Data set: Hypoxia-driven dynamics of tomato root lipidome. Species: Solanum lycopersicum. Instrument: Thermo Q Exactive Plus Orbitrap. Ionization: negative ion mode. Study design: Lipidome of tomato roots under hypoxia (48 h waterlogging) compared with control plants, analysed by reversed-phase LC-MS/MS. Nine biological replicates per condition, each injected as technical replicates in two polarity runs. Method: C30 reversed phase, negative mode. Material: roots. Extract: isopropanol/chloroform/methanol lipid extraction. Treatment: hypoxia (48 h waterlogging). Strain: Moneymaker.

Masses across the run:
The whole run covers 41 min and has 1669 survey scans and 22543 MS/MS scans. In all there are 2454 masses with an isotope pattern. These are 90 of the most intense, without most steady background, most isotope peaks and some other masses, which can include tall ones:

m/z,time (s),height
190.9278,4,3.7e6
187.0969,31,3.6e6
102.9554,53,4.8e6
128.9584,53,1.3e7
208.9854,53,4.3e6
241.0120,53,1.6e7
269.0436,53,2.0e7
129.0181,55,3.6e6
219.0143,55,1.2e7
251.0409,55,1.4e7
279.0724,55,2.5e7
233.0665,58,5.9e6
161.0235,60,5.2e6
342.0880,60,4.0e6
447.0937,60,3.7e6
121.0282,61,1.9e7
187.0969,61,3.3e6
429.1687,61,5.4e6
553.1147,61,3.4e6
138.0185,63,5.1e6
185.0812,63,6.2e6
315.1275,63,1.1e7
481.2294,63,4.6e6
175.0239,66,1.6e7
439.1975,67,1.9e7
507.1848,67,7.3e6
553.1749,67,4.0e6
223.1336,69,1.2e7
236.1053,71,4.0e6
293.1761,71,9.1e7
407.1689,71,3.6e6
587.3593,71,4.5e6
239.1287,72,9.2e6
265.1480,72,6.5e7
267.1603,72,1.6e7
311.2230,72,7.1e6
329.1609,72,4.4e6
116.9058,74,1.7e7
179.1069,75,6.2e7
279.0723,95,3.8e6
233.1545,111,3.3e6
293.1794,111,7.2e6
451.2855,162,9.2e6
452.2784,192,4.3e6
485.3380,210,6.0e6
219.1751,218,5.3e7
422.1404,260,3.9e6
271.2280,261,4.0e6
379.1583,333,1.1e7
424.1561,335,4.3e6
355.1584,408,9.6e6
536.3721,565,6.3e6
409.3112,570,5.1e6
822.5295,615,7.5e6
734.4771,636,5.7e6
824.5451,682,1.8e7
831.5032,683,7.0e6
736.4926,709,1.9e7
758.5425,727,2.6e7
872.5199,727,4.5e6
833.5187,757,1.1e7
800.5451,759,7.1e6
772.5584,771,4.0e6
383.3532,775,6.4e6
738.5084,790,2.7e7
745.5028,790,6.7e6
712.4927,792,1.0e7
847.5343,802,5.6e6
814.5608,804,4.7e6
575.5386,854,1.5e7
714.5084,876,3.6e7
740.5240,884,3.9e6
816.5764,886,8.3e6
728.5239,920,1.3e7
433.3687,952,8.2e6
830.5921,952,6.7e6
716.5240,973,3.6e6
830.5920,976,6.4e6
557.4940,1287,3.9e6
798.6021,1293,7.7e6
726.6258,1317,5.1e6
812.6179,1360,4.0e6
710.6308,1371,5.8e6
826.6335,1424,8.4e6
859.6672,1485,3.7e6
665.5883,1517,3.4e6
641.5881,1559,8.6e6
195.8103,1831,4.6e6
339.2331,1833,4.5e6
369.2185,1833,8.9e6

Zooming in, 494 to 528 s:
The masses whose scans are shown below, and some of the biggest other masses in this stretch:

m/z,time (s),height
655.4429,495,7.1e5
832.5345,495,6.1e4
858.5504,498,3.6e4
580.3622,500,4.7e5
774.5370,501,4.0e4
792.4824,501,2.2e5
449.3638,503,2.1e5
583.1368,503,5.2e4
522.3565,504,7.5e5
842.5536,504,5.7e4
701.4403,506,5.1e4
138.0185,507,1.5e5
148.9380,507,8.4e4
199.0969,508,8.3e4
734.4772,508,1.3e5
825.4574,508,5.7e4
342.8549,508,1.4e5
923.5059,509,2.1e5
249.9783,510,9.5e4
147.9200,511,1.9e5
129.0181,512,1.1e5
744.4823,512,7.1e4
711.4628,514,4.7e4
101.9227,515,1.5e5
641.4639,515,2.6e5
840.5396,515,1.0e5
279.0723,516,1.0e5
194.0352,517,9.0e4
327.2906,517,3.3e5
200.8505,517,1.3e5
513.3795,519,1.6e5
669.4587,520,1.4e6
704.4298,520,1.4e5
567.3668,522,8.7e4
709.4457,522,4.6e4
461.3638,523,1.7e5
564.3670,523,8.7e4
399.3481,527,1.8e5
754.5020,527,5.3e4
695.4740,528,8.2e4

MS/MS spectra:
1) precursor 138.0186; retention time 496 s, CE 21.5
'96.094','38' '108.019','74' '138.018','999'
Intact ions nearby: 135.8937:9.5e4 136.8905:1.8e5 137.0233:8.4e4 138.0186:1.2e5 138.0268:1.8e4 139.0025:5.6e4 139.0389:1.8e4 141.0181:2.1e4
Likely inorganic or metal-containing ion. This scan alone may not settle the call.

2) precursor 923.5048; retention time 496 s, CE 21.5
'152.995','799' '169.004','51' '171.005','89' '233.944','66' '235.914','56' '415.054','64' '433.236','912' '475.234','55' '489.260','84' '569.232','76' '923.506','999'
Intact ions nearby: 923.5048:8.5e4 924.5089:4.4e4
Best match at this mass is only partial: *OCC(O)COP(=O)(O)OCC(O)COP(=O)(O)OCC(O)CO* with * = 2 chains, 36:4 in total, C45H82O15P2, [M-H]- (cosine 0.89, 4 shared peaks).

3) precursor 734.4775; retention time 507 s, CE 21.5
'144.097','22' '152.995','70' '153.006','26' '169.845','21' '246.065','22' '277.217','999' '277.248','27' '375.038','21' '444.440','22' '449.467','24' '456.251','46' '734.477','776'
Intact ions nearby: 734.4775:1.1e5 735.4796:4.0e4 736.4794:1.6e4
Ion C41H69NO8P-, likely [M-H]- of C41H70NO8P; structure open.
Peak assignments: 277.217: C18H29O2-; 456.251: C23H39NO6P-; 734.477: precursor

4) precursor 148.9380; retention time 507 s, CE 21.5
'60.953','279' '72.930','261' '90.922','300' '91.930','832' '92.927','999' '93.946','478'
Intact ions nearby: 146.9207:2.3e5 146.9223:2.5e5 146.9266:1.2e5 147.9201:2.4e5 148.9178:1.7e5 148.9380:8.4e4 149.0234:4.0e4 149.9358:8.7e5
Likely inorganic or metal-containing ion. The spectrum may be mixed.

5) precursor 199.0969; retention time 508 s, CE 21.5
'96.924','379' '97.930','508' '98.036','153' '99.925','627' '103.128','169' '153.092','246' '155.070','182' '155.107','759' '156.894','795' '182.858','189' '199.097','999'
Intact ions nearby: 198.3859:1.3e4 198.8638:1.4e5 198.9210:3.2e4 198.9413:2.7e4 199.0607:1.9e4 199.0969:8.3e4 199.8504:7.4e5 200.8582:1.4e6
Losses from the precursor: CO2 to 155.107, CH2O2 to 153.092. The spectrum may be mixed.

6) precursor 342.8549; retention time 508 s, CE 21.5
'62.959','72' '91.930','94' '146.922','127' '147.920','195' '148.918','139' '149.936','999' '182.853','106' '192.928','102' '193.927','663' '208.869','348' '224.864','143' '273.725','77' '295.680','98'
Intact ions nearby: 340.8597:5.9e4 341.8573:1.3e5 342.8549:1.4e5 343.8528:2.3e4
Likely inorganic or metal-containing ion.

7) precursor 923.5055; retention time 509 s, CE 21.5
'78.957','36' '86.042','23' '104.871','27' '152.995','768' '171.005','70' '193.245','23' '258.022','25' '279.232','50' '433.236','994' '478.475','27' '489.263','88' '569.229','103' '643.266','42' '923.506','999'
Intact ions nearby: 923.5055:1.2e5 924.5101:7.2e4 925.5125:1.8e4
[M-H]- of C45H82O15P2: DLCL 36:4, CCCCCC=CC=CCCCCCCCCC(=O)OCC(O)COP(=O)(O)OCC(O)COP(=O)(O)OCC(O)COC(=O)CCCCCCCCC=CC=CCCCCC, or an isomer much like it.
Structure candidates for C45H82O15P2 [M-H]-, most likely first: DLCL 36:4, CCCCCC=CC=CCCCCCCCCC(=O)OCC(O)COP(=O)(O)OCC(O)COP(=O)(O)OCC(O)COC(=O)CCCCCCCCC=CC=CCCCCC: 0.33; other: 0.67
Peak assignments: 171.005: C3H8O6P-; 433.236: C21H38O7P-; 569.229: C24H43O11P2-; 643.266: C27H49O13P2-; 923.506: precursor

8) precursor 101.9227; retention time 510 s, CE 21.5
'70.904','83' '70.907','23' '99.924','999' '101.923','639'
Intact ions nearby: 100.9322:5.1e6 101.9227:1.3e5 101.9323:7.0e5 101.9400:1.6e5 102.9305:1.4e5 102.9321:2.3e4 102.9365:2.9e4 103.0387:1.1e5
Likely inorganic or metal-containing ion. This scan alone may not settle the call. The spectrum may be mixed.

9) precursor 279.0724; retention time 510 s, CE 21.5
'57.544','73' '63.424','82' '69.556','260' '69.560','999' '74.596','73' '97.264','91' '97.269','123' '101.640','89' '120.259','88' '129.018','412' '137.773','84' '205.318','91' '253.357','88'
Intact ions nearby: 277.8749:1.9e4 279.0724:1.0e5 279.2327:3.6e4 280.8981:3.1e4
Best ion formula, uncertain: C10H15O9-. This scan alone may not settle the call. Much of the strong signal is not assigned to this ion.

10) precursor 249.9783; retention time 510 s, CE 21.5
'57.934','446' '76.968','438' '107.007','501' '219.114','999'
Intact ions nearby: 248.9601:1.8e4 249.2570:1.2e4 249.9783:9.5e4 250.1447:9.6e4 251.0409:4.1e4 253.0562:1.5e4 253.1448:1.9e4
Likely inorganic or metal-containing ion. This scan alone may not settle the call. The spectrum may be mixed.

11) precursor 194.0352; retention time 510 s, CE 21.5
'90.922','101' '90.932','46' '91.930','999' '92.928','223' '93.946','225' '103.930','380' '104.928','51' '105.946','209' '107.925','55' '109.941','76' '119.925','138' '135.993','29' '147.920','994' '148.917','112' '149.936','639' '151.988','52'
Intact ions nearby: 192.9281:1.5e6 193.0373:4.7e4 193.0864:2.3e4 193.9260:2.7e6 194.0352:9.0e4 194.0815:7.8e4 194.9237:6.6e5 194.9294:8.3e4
Likely inorganic or metal-containing ion. The spectrum may be mixed.

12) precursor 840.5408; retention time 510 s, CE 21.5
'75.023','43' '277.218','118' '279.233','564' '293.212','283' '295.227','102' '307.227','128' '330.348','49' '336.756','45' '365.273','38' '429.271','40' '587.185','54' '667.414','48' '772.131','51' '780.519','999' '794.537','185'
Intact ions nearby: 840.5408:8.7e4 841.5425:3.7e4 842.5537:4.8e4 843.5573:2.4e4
Ion formula C45H79NO11P-; adduct and structure open.
Peak assignments: 277.218: C18H29O2-; 279.233: C18H31O2-; 293.212: C18H29O3-; 307.227: C19H31O3-; 780.519: C43H75NO9P- loss of C2H4O2

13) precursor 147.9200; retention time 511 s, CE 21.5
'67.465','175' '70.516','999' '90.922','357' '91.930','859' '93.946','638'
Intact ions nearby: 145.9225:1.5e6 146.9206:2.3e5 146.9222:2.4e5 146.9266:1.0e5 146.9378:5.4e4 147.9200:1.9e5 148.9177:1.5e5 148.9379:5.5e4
Likely inorganic or metal-containing ion. This scan alone may not settle the call.

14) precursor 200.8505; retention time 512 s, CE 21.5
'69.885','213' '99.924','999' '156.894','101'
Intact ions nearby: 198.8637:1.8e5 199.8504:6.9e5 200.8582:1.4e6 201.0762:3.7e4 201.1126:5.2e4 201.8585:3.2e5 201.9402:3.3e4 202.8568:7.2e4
Likely inorganic or metal-containing ion. This scan alone may not settle the call. The spectrum may be mixed.

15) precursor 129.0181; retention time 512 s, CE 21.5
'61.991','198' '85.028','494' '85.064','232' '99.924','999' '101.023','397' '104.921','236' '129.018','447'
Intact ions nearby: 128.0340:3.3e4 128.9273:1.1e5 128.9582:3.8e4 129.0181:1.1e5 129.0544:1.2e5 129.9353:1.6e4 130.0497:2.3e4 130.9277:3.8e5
Likely inorganic or metal-containing ion. This scan alone may not settle the call. The spectrum may be mixed.

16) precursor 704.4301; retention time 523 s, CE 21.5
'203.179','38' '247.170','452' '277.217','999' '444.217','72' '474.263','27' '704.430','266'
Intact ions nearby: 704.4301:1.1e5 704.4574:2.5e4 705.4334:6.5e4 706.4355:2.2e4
[M-H]- of PE 34:7, C39H64NO8P.
Peak assignments: 247.170: C16H23O2-; 277.217: C18H29O2-; 444.217: C21H35NO7P-; 704.430: precursor

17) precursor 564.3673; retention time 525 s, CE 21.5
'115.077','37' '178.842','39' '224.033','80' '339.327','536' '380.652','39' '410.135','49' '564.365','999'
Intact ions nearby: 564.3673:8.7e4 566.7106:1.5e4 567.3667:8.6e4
Best ion formula, uncertain: C28H55NO8P-.
Peak assignments: 115.077: C6H11O2-; 224.033: C6H11NO6P-; 339.327: C22H43O2-; 564.365: precursor

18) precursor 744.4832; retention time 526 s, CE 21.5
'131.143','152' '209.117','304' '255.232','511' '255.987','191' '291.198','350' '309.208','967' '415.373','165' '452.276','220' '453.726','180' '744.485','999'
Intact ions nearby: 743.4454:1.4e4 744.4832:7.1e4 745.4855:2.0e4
Ion formula C39H71NO10P-; adduct and structure open.

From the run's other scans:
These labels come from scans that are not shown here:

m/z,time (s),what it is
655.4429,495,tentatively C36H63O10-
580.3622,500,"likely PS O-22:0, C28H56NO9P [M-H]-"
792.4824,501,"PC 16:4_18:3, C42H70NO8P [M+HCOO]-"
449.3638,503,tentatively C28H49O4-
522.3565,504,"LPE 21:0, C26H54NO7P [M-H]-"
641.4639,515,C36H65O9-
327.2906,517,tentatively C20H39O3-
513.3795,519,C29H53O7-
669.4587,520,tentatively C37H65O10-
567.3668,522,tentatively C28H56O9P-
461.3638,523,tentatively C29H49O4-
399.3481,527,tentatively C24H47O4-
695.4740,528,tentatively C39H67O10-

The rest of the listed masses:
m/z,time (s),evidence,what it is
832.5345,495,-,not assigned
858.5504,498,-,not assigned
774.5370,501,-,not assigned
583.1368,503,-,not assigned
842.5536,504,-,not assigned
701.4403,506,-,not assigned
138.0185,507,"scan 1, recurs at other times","probably an inorganic or metal-containing ion (perhaps background, or a peak's tail)"
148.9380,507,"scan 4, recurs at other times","probably an inorganic or metal-containing ion (perhaps background, or a peak's tail)"
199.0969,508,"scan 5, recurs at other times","not assigned (perhaps background, or a peak's tail)"
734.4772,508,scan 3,probably C41H70NO8P [M-H]-
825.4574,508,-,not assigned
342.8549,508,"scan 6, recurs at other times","probably an inorganic or metal-containing ion (perhaps background, or a peak's tail)"
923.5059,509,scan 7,"DLCL 36:4 or an isomer, C45H82O15P2 [M-H]-"
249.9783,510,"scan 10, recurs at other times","probably an inorganic or metal-containing ion (perhaps background, or a peak's tail)"
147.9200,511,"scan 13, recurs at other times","probably an inorganic or metal-containing ion (perhaps background, or a peak's tail)"
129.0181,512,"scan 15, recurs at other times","probably an inorganic or metal-containing ion (perhaps background, or a peak's tail)"
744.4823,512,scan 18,probably C39H71NO10P-
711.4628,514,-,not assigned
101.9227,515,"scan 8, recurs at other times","probably an inorganic or metal-containing ion (perhaps background, or a peak's tail)"
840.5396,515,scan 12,C45H79NO11P-
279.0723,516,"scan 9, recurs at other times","tentatively C10H15O9- (the spectrum may be mixed) (perhaps background, or a peak's tail)"
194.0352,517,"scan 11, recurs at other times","probably an inorganic or metal-containing ion (perhaps background, or a peak's tail)"
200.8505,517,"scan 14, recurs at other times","probably an inorganic or metal-containing ion (perhaps background, or a peak's tail)"
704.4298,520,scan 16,"PE 34:7, C39H64NO8P [M-H]-"
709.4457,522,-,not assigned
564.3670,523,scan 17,tentatively C28H55NO8P-
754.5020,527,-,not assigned